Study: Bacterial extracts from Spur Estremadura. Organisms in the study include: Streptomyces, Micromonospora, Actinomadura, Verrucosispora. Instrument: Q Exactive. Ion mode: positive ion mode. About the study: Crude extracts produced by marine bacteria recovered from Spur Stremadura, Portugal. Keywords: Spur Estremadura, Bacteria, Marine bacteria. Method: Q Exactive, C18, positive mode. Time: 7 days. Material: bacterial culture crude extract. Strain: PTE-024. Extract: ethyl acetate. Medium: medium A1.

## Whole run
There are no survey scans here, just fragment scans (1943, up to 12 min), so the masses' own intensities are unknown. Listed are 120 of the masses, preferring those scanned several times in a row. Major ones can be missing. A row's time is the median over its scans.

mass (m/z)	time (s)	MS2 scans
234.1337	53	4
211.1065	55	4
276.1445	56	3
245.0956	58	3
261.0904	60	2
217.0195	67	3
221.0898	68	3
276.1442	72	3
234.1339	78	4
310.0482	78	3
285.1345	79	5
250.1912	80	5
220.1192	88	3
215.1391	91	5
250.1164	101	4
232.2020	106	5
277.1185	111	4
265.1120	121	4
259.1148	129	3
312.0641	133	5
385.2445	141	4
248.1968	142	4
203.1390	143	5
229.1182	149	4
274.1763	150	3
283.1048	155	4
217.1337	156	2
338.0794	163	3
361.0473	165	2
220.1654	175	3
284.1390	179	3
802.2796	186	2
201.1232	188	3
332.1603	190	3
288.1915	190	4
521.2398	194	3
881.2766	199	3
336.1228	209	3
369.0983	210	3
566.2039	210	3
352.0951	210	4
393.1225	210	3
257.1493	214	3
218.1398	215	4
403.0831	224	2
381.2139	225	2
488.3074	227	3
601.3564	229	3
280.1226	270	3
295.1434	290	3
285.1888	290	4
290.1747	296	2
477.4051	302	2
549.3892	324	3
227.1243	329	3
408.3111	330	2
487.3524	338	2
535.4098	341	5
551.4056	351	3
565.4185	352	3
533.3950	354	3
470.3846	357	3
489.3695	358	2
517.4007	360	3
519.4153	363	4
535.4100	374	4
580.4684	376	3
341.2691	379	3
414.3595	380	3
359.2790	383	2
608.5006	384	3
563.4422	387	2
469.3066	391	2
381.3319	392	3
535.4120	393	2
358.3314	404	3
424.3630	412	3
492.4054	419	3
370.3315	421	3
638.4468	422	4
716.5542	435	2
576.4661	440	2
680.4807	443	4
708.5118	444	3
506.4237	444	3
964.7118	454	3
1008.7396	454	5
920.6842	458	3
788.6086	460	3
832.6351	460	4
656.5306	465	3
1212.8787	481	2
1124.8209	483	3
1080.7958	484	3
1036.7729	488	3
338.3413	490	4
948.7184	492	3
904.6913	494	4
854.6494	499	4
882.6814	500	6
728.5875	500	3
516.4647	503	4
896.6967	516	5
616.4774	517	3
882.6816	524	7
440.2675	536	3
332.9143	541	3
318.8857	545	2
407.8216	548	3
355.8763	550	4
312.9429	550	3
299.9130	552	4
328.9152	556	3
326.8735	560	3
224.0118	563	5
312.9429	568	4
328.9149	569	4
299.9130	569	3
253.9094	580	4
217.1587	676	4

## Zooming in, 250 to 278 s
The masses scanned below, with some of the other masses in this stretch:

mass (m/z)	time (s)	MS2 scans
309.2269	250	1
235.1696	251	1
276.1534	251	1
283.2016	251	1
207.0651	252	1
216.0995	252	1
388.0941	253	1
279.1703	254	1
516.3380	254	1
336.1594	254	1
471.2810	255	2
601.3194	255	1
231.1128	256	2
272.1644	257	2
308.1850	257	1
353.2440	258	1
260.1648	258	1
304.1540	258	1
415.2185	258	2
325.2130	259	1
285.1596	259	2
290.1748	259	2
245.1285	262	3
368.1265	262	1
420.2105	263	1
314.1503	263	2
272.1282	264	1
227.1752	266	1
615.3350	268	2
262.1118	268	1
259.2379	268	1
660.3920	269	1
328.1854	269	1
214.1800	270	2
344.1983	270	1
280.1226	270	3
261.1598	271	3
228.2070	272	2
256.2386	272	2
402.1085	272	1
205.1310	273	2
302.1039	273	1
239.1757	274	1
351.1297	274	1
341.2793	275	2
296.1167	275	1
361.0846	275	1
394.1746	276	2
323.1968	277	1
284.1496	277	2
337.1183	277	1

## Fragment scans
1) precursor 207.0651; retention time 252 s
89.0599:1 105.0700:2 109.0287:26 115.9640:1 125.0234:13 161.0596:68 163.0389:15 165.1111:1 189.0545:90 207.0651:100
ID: The ion is C11H11O4+.
Peaks: 109.0287 C6H5O2+ loss of C5H6O2; 125.0234 C6H5O3+ loss of C5H6O; 161.0596 C10H9O2+ loss of CH2O2; 163.0389 C9H7O3+ loss of C2H4O; 189.0545 C11H9O3+ loss of H2O; 207.0651 precursor

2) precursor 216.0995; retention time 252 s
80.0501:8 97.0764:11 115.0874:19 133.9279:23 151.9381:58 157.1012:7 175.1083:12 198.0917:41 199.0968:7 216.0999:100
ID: Tentative composition C11H15NNaO2+. A better scan would help confirm this.

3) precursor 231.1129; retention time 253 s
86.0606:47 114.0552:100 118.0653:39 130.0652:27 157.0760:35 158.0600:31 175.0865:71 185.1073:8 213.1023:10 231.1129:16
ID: The ion is C13H15N2O2+. Likely class: Indoles and derivatives.
Peaks: 86.0606 C4H8NO+ loss of C9H7NO; 114.0552 C5H8NO2+ loss of C8H7N; 118.0653 C8H8N+ loss of C5H7NO2; 130.0652 C9H8N+ loss of C4H7NO2; 157.0760 C10H9N2+ loss of C3H6O2; 158.0600 C10H8NO+ loss of C3H7NO; 175.0865 C10H11N2O+ loss of C3H4O; 185.1073 C12H13N2+ loss of CH2O2; 213.1023 C13H13N2O+ loss of H2O; 231.1129 precursor

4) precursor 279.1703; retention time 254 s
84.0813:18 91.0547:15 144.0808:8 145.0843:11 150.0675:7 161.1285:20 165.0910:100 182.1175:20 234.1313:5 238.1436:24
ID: C15H23N2O3+; most likely C15H22N2O3 as [M+H]+. No structure assigned.
Peaks: 84.0813 C5H10N+ loss of C10H13NO3; 91.0547 C7H7+ loss of C8H16N2O3; 144.0808 C10H10N+ loss of C5H13NO3; 161.1285 C7H17N2O2+ loss of C8H6O; 165.0910 C10H13O2+ loss of C5H10N2O; 182.1175 C10H16NO2+ loss of C5H7NO; 238.1436 C13H20NO3+ loss of C2H3N

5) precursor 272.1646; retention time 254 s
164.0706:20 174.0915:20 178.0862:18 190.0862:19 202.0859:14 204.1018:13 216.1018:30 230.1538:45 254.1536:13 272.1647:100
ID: The ion is C17H22NO2+.
Peaks: 164.0706 C9H10NO2+ loss of C8H12; 174.0915 C11H12NO+ loss of C6H10O; 178.0862 C10H12NO2+ loss of C7H10; 190.0862 C11H12NO2+ loss of C6H10; 202.0859 C12H12NO2+ loss of C5H10; 204.1018 C12H14NO2+ loss of C5H8; 216.1018 C13H14NO2+ loss of C4H8; 230.1538 C15H20NO+ loss of C2H2O; 254.1536 C17H20NO+ loss of H2O; 272.1647 precursor

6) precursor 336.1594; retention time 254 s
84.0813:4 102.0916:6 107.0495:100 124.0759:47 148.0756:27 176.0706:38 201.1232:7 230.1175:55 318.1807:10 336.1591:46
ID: C21H22NO3+; most likely C21H21NO3 as [M+H]+. No structure assigned.
Peaks: 102.0916 C5H12NO+; 107.0495 C7H7O+; 124.0759 C7H10NO+; 148.0756 C9H10NO+ loss of C12H12O2; 176.0706 C10H10NO2+ loss of C11H12O; 230.1175 C14H16NO2+ loss of C7H6O; 336.1591 precursor
Structure candidates for C21H21NO3 [M+H]+, most likely first: 2-[[bis[(2-hydroxyphenyl)methyl]amino]methyl]phenol, Oc1ccccc1CN(Cc1ccccc1O)Cc1ccccc1O (47%); not listed (53%)

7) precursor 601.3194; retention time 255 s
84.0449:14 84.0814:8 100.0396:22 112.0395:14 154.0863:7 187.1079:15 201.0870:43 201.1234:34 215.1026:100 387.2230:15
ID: C26H45N6O10+; most likely C26H44N6O10 as [M+H]+. No structure assigned. Likely class: Macrolactams.
Peaks: 84.0449 C4H6NO+; 84.0814 C5H10N+; 100.0396 C4H6NO2+; 112.0395 C5H6NO2+; 154.0863 C8H12NO2+; 187.1079 C8H15N2O3+; 201.0870 C8H13N2O4+; 201.1234 C9H17N2O3+; 215.1026 C9H15N2O4+

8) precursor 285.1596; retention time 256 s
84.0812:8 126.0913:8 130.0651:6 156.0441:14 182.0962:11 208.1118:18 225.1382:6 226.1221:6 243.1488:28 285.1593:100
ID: C17H21N2O2+; most likely C17H20N2O2 as [M+H]+. No structure assigned.
Peaks: 84.0812 C5H10N+; 126.0913 C7H12NO+ loss of C10H9NO; 130.0651 C9H8N+ loss of C8H13NO2; 156.0441 C10H6NO+ loss of C7H15NO; 182.0962 C13H12N+ loss of C4H9NO2; 208.1118 C15H14N+ loss of C2H7NO2; 225.1382 C15H17N2+ loss of C2H4O2; 226.1221 C15H16NO+ loss of C2H5NO; 243.1488 C15H19N2O+ loss of C2H2O; 285.1593 precursor

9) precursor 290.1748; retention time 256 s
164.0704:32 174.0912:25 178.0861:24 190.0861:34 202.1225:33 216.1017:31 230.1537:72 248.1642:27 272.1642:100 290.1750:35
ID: The ion is C17H24NO3+.
Peaks: 164.0704 C9H10NO2+ loss of C8H14O; 174.0912 C11H12NO+ loss of C6H12O2; 178.0861 C10H12NO2+ loss of C7H12O; 190.0861 C11H12NO2+ loss of C6H12O; 202.1225 C13H16NO+ loss of C4H8O2; 216.1017 C13H14NO2+ loss of C4H10O; 230.1537 C15H20NO+ loss of C2H4O2; 248.1642 C15H22NO2+ loss of C2H2O; 272.1642 C17H22NO2+ loss of H2O; 290.1750 precursor

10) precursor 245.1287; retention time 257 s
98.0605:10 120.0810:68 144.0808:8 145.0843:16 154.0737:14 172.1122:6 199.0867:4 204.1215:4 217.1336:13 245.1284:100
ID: The ion is C14H17N2O2+. Likely class: Carboxylic acids and derivatives.
Peaks: 98.0605 C5H8NO+ loss of C9H9NO; 120.0810 C8H10N+ loss of C6H7NO2; 144.0808 C10H10N+ loss of C4H7NO2; 154.0737 C7H10N2O2+•; 172.1122 C12H14N+ loss of C2H3NO2; 199.0867 C12H11N2O+ loss of C2H6O; 217.1336 C13H17N2O+ loss of CO; 245.1284 precursor

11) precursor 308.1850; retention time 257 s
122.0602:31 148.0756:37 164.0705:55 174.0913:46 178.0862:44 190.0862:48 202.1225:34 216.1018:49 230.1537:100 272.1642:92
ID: C17H26NO4+; most likely C17H25NO4 as [M+H]+. No structure assigned.
Peaks: 122.0602 C7H8NO+ loss of C10H18O3; 148.0756 C9H10NO+ loss of C8H16O3; 164.0705 C9H10NO2+ loss of C8H16O2; 174.0913 C11H12NO+ loss of C6H14O3; 178.0862 C10H12NO2+ loss of C7H14O2; 190.0862 C11H12NO2+ loss of C6H14O2; 202.1225 C13H16NO+ loss of C4H10O3; 230.1537 C15H20NO+ loss of C2H6O3; 272.1642 C17H22NO2+ loss of 2 H2O

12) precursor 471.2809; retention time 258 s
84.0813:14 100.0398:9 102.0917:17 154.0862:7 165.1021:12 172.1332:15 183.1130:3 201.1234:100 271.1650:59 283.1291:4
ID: Tentative composition C22H39N4O7+.
Peaks: 84.0813 C5H10N+; 100.0398 C4H6NO2+; 102.0917 C5H12NO+; 154.0862 C8H12NO2+; 165.1021 C9H13N2O+; 172.1332 C9H18NO2+; 201.1234 C9H17N2O3+; 271.1650 C13H23N2O4+; 283.1291 C13H19N2O5+ loss of C9H20N2O2

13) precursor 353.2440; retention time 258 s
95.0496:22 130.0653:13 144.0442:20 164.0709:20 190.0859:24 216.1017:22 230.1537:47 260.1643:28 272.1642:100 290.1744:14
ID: By mass alone: 130.0653 C9H8N+, 95.0496 C6H7O+. Formula candidates: C19H33N2O4+, score 0.11. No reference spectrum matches.

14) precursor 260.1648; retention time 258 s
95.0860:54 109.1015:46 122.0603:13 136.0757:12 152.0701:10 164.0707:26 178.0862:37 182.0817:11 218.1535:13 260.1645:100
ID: C16H22NO2+; most likely C16H21NO2 as [M+H]+. No structure assigned.
Peaks: 95.0860 C7H11+ loss of C9H11NO2; 109.1015 C8H13+ loss of C8H9NO2; 122.0603 C7H8NO+ loss of C9H14O; 136.0757 C8H10NO+ loss of C8H12O; 152.0701 C8H10NO2+ loss of C8H12; 164.0707 C9H10NO2+ loss of C7H12; 178.0862 C10H12NO2+ loss of C6H10; 218.1535 C14H20NO+ loss of C2H2O; 260.1645 precursor

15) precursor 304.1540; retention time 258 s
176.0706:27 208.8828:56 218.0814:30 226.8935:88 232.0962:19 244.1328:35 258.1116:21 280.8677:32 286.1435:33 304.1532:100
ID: The ion is C17H22NO4+.
Peaks: 176.0706 C10H10NO2+ loss of C7H12O2; 218.0814 C12H12NO3+ loss of C5H10O; 232.0962 C13H14NO3+ loss of C4H8O; 244.1328 C15H18NO2+ loss of C2H4O2; 258.1116 C15H16NO3+ loss of C2H6O; 286.1435 C17H20NO3+ loss of H2O; 304.1532 precursor
Structure candidates for C17H21NO4 [M+H]+, most likely first: Hydromorphinol, CN1CCC23c4c5ccc(O)c4OC2C(O)CCC3(O)C1C5 (33%); orixalone A, COc1c(CC(=O)C(C)C)c(=O)n(C)c2c(OC)cccc12 (5%); not listed (62%)

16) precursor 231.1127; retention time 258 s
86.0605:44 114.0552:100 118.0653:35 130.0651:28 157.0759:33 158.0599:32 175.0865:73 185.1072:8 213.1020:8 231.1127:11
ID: [M+H]+ of C13H14N2O2, probably N-[2-(1H-indol-3-yl)-2-oxoethyl]propanamide, CCC(=O)NCC(=O)c1c[nH]c2ccccc12. Likely class: Indoles and derivatives.
Peaks: 86.0605 C4H8NO+ (piece *CNC(=O)CC); 114.0552 C5H8NO2+ (piece *C(=O)CNC(=O)CC); 118.0653 C8H8N+ (piece *c1c[nH]c2ccccc12); 130.0651 C9H8N+ indolylmethyl (quinolinium); 157.0759 C10H9N2+ loss of C3H6O2; 158.0599 C10H8NO+ (piece *CC(=O)c1c[nH]c2ccccc12); 175.0865 C10H11N2O+ (piece *NCC(=O)c1c[nH]c2ccccc12); 185.1072 C12H13N2+ loss of CH2O2; 213.1020 C13H13N2O+ loss of H2O; 231.1127 precursor
Structure candidates for C13H14N2O2 [M+H]+, most likely first: N-[2-(1H-indol-3-yl)-2-oxoethyl]propanamide, CCC(=O)NCC(=O)c1c[nH]c2ccccc12 (76%); not listed (24%)

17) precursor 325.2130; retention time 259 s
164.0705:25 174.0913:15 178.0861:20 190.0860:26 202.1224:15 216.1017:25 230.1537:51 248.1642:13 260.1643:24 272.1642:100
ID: No confident formula. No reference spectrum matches.

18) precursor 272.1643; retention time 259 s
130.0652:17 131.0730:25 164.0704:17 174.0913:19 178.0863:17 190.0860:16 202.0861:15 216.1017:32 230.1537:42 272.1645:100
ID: Elutes with scan 11, and together they fit one molecule, C17H25NO4, as [M+H]+ there and [M+H-2H2O]+ here. That would make the ion C17H22NO2+.
Peaks: 130.0652 C9H8N+ loss of C8H14O2; 131.0730 C9H9N+•; 164.0704 C9H10NO2+ loss of C8H12; 174.0913 C11H12NO+ loss of C6H10O; 178.0863 C10H12NO2+ loss of C7H10; 190.0860 C11H12NO2+ loss of C6H10; 202.0861 C12H12NO2+ loss of C5H10; 216.1017 C13H14NO2+ loss of C4H8; 230.1537 C15H20NO+ loss of C2H2O; 272.1645 precursor

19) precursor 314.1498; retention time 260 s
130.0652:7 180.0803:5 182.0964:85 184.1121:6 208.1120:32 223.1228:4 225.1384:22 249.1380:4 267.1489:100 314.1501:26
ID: Tentative composition C17H20N3O3+. A better scan would help confirm this.
Peaks: 130.0652 C9H8N+ loss of C8H12N2O3; 180.0803 C13H10N+ loss of C4H10N2O3; 182.0964 C13H12N+ loss of C4H8N2O3; 184.1121 C13H14N+ loss of C4H6N2O3; 208.1120 C15H14N+ loss of C2H6N2O3; 223.1228 C15H15N2+ loss of C2H5NO3; 225.1384 C15H17N2+ loss of C2H3NO3; 314.1501 precursor

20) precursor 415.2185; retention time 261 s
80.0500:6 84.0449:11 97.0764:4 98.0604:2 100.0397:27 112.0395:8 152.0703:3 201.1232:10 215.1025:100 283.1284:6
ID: C18H31N4O7+; most likely C18H30N4O7 as [M+H]+. No structure assigned. Likely class: Macrolactams.
Peaks: 80.0500 C5H6N+; 84.0449 C4H6NO+; 100.0397 C4H6NO2+; 112.0395 C5H6NO2+; 201.1232 C9H17N2O3+; 215.1025 C9H15N2O4+; 283.1284 C13H19N2O5+ loss of C5H12N2O2

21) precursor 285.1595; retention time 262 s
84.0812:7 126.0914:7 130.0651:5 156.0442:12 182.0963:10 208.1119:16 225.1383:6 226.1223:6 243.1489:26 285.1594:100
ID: C17H21N2O2+; most likely C17H20N2O2 as [M+H]+. No structure assigned.
Peaks: 84.0812 C5H10N+; 126.0914 C7H12NO+ loss of C10H9NO; 130.0651 C9H8N+ loss of C8H13NO2; 156.0442 C10H6NO+ loss of C7H15NO; 182.0963 C13H12N+ loss of C4H9NO2; 208.1119 C15H14N+ loss of C2H7NO2; 225.1383 C15H17N2+ loss of C2H4O2; 226.1223 C15H16NO+ loss of C2H5NO; 243.1489 C15H19N2O+ loss of C2H2O; 285.1594 precursor

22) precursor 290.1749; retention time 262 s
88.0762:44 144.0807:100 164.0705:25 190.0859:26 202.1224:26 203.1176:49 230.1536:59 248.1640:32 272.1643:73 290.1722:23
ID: Appears at about the same time as scan 11, and together they fit one molecule, C17H25NO4, as [M+H]+ there and [M+H-H2O]+ here. That would make the ion C17H24NO3+.
Peaks: 88.0762 C4H10NO+; 144.0807 C10H10N+ loss of C7H14O3; 164.0705 C9H10NO2+ loss of C8H14O; 190.0859 C11H12NO2+ loss of C6H12O; 202.1224 C13H16NO+ loss of C4H8O2; 230.1536 C15H20NO+ loss of C2H4O2; 248.1640 C15H22NO2+ loss of C2H2O; 272.1643 C17H22NO2+ loss of H2O; 290.1722 precursor

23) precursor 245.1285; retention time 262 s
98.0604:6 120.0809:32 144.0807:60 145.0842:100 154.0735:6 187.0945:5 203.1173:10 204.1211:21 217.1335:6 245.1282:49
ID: The ion is C14H17N2O2+.

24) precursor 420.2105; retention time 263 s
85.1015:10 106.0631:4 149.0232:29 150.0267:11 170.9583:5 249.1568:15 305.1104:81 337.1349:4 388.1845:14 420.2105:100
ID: Mass differences fit CH4O to 388.1845. By mass alone: 85.1015 C6H13+. No confident formula. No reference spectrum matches.

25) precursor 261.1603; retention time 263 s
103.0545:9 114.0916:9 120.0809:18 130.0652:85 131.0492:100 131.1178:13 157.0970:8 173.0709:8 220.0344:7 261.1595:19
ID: C15H21N2O2+; most likely C15H20N2O2 as [M+H]+. No structure assigned. Likely class: Cinnamic acids and derivatives.
Peaks: 103.0545 C8H7+ loss of C7H14N2O2; 114.0916 C6H12NO+ loss of C9H9NO; 120.0809 C8H10N+ loss of C7H11NO2; 130.0652 C9H8N+ loss of C6H13NO2; 131.0492 C9H7O+ loss of C6H14N2O; 131.1178 C6H15N2O+ loss of C9H6O; 157.0970 C7H13N2O2+ loss of C8H8; 173.0709 C10H9N2O+ loss of C5H12O; 261.1595 precursor
Structure candidates for C15H20N2O2 [M+H]+, most likely first: CC(=O)NCCCCNC(=O)C=Cc1ccccc1 (in silico) (15%); not listed (85%)

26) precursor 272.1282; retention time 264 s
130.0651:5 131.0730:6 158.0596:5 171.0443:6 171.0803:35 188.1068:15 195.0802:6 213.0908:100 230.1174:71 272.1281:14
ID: C16H18NO3+; most likely C16H17NO3 as [M+H]+. No structure assigned.
Peaks: 130.0651 C9H8N+ loss of C7H10O3; 158.0596 C10H8NO+ loss of C6H10O2; 171.0443 C11H7O2+ loss of C5H11NO; 171.0803 C12H11O+ loss of C4H7NO2; 188.1068 C12H14NO+ loss of C4H4O2; 195.0802 C14H11O+ loss of C2H7NO2; 213.0908 C14H13O2+ loss of C2H5NO; 230.1174 C14H16NO2+ loss of C2H2O; 272.1281 precursor

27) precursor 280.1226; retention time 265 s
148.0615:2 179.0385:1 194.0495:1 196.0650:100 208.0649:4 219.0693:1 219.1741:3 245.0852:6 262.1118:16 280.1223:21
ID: C12H18N5OS+; most likely C12H17N5OS as [M+H]+. No structure assigned.
Peaks: 196.0650 C7H10N5S+ loss of C5H8O; 245.0852 C12H13N4S+ loss of H2O + NH3; 262.1118 C12H16N5S+ loss of H2O; 280.1223 precursor
Structure candidates for C12H17N5OS [M+H]+, most likely first: CSc1nc(NCC=C(C)CO)c2c(ncn2C)n1 (19%); CSc1nc(NCC=C(C)CO)c2ncn(C)c2n1 (in silico) (6%); CSc1nc(N(C)CC=C(C)CO)c2[nH]cnc2n1 (in silico) (4%); not listed (71%)

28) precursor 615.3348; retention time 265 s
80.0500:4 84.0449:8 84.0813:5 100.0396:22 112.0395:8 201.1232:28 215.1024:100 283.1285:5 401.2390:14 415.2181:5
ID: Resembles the [M+H]+ spectrum of desmethylenylnocardamine (O=C1CCC(=O)N(O)CCCCCNC(=O)CCC(=O)N(O)CCCCNC(=O)CCC(=O)N(O)CCCCCN1, m/z 587.3399); the precursor differs by +CO. Formula C27H46N6O10, [M+H]+. The link is tentative.
Peaks: 84.0449 C4H6NO+; 84.0813 C5H10N+; 100.0396 C4H6NO2+; 112.0395 C5H6NO2+; 201.1232 C9H17N2O3+; 215.1024 C9H15N2O4+; 283.1285 C13H19N2O5+; 415.2181 C18H31N4O7+

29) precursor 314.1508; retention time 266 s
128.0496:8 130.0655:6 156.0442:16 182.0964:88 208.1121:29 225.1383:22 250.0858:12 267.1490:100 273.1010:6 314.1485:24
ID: Tentative composition C17H20N3O3+. A better scan would help confirm this.
Peaks: 128.0496 C9H6N+ loss of C8H14N2O3; 130.0655 C9H8N+ loss of C8H12N2O3; 156.0442 C10H6NO+ loss of C7H14N2O2; 182.0964 C13H12N+ loss of C4H8N2O3; 208.1121 C15H14N+ loss of C2H6N2O3; 225.1383 C15H17N2+ loss of C2H3NO3; 250.0858 C16H12NO2+; 314.1485 precursor

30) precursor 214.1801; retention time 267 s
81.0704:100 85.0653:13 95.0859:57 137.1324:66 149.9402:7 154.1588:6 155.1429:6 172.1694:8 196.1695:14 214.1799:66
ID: The ion is C12H24NO2+.
Peaks: 81.0704 C6H9+ loss of C6H15NO2; 85.0653 C5H9O+ loss of C7H15NO; 95.0859 C7H11+ loss of C5H13NO2; 137.1324 C10H17+ loss of C2H7NO2; 154.1588 C10H20N+ loss of C2H4O2; 155.1429 C10H19O+ loss of C2H5NO; 172.1694 C10H22NO+ loss of C2H2O; 196.1695 C12H22NO+ loss of H2O; 214.1799 precursor

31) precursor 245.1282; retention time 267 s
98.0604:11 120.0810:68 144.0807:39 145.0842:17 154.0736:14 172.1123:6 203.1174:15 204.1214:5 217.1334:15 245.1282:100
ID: The ion is C14H17N2O2+. Likely class: Carboxylic acids and derivatives.
Peaks: 98.0604 C5H8NO+ loss of C9H9NO; 120.0810 C8H10N+ loss of C6H7NO2; 144.0807 C10H10N+ loss of C4H7NO2; 154.0736 C7H10N2O2+•; 172.1123 C12H14N+ loss of C2H3NO2; 203.1174 C12H15N2O+ loss of C2H2O; 217.1334 C13H17N2O+ loss of CO; 245.1282 precursor

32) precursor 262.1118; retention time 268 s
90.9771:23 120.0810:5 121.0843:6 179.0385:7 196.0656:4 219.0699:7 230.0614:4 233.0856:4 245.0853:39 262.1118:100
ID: C12H16N5S+; most likely C12H15N5S as [M+H]+. No structure assigned.
Peaks: 120.0810 C8H10N+ loss of C4H6N4S; 179.0385 C7H7N4S+ loss of C5H9N; 196.0656 C7H10N5S+ loss of C5H6; 219.0699 C10H11N4S+ loss of C2H5N; 233.0856 C11H13N4S+ loss of CH3N; 245.0853 C12H13N4S+ loss of NH3; 262.1118 precursor

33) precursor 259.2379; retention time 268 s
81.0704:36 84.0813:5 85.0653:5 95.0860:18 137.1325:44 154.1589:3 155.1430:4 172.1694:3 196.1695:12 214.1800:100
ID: Tentative composition C14H31N2O2+.
Peaks: 81.0704 C6H9+; 84.0813 C5H10N+ loss of C9H21NO2; 85.0653 C5H9O+ loss of C9H22N2O; 95.0860 C7H11+; 137.1325 C10H17+; 196.1695 C12H22NO+; 214.1800 C12H24NO2+ loss of C2H7N

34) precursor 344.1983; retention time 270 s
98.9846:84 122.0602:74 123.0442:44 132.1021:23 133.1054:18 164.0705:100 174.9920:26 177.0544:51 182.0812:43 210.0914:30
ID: By mass alone: 132.1021 C6H14NO2+, 123.0442 C7H7O2+, 122.0602 C7H8NO+. No confident formula. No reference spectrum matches.

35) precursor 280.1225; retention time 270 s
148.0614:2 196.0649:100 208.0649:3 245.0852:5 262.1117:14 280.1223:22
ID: C12H18N5OS+; most likely C12H17N5OS as [M+H]+. No structure assigned.
Peaks: 196.0649 C7H10N5S+ loss of C5H8O; 245.0852 C12H13N4S+ loss of H2O + NH3; 262.1117 C12H16N5S+ loss of H2O; 280.1223 precursor
Structure candidates for C12H17N5OS [M+H]+, most likely first: CSc1nc(NCC=C(C)CO)c2c(ncn2C)n1 (19%); CSc1nc(NCC=C(C)CO)c2ncn(C)c2n1 (in silico) (6%); CSc1nc(N(C)CC=C(C)CO)c2[nH]cnc2n1 (in silico) (4%); not listed (71%)

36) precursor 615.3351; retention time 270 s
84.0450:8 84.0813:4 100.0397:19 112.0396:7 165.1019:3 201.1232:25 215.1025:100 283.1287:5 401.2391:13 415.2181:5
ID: Level 3: related to the [M+H]+ ion of desmethylenylnocardamine, O=C1CCC(=O)N(O)CCCCCNC(=O)CCC(=O)N(O)CCCCNC(=O)CCC(=O)N(O)CCCCCN1, with +CO (+27.9949 Da). Likely C27H46N6O10, observed as [M+H]+. The formula is firmer than the structure.
Peaks: 84.0450 C4H6NO+; 84.0813 C5H10N+; 100.0397 C4H6NO2+; 112.0396 C5H6NO2+; 165.1019 C9H13N2O+; 201.1232 C9H17N2O3+; 215.1025 C9H15N2O4+; 283.1287 C13H19N2O5+; 415.2181 C18H31N4O7+

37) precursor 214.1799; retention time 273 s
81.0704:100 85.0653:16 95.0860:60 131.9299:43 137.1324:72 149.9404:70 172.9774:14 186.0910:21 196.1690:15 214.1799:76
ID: The ion is C12H24NO2+.
Peaks: 81.0704 C6H9+ loss of C6H15NO2; 85.0653 C5H9O+ loss of C7H15NO; 95.0860 C7H11+ loss of C5H13NO2; 137.1324 C10H17+ loss of C2H7NO2; 196.1690 C12H22NO+ loss of H2O; 214.1799 precursor
Structure candidates for C12H20O2 [M+NH4]+, most likely first: Isobornyl acetate, CC(=O)OC1CC2CCC1(C)C2(C)C (15%); not listed (85%)

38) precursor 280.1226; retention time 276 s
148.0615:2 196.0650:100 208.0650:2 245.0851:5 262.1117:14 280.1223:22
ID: C12H18N5OS+; most likely C12H17N5OS as [M+H]+. No structure assigned.
Peaks: 196.0650 C7H10N5S+ loss of C5H8O; 245.0851 C12H13N4S+ loss of H2O + NH3; 262.1117 C12H16N5S+ loss of H2O; 280.1223 precursor
Structure candidates for C12H17N5OS [M+H]+, most likely first: CSc1nc(NCC=C(C)CO)c2c(ncn2C)n1 (19%); CSc1nc(NCC=C(C)CO)c2ncn(C)c2n1 (in silico) (6%); CSc1nc(N(C)CC=C(C)CO)c2[nH]cnc2n1 (in silico) (4%); not listed (71%)

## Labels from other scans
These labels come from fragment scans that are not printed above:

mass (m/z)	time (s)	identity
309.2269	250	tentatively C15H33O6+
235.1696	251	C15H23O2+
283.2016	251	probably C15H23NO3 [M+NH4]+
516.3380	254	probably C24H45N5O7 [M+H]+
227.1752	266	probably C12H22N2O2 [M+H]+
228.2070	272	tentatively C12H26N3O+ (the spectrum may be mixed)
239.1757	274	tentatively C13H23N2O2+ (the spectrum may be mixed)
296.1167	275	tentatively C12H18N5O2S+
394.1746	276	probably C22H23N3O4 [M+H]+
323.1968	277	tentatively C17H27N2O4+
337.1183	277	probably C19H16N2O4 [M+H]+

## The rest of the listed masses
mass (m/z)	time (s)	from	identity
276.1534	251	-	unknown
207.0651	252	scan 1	C11H11O4+
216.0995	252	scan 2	tentatively C11H15NNaO2+
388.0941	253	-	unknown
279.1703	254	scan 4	probably C15H22N2O3 [M+H]+
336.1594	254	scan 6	probably C21H21NO3 [M+H]+
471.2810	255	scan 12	tentatively C22H39N4O7+
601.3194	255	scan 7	probably C26H44N6O10 [M+H]+
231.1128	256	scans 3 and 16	likely N-[2-(1H-indol-3-yl)-2-oxoethyl]propanamide, C13H14N2O2 [M+H]+
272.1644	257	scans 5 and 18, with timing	probably [M+H-2H2O]+ of the molecule that gives 308.1850 (C17H25NO4)
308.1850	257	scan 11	probably C17H25NO4 [M+H]+
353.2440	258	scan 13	unknown
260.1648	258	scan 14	probably C16H21NO2 [M+H]+
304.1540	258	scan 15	C17H22NO4+
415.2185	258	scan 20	probably C18H30N4O7 [M+H]+
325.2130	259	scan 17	unknown
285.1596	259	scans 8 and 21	probably C17H20N2O2 [M+H]+
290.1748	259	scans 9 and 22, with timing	probably [M+H-H2O]+ of the molecule that gives 308.1850 (C17H25NO4)
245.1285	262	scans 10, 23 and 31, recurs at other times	C14H17N2O2+ (perhaps background, or a peak's tail)
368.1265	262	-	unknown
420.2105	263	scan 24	unknown
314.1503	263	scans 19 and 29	tentatively C17H20N3O3+
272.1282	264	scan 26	probably C16H17NO3 [M+H]+
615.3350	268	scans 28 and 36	probably C27H46N6O10 [M+H]+
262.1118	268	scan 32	probably C12H15N5S [M+H]+
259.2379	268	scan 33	tentatively C14H31N2O2+
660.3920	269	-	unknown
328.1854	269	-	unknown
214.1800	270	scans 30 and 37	C12H24NO2+
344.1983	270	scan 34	unknown
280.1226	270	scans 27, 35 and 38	probably C12H17N5OS [M+H]+
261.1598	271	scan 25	probably C15H20N2O2 [M+H]+
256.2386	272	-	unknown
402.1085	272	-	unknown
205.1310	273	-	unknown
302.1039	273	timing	probably [M+Na]+ of the molecule that gives 280.1226 (C12H17N5OS)
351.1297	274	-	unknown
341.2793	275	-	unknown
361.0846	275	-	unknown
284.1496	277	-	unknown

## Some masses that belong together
- At 257 s, 3 masses probably come from one molecule, C17H25NO4: 308.1850 [M+H]+, 290.1748 [M+H-H2O]+ and 272.1644 [M+H-2H2O]+.
- At 270 s, 2 masses probably come from one molecule, C12H17N5OS: 280.1226 [M+H]+ and 302.1039 [M+Na]+.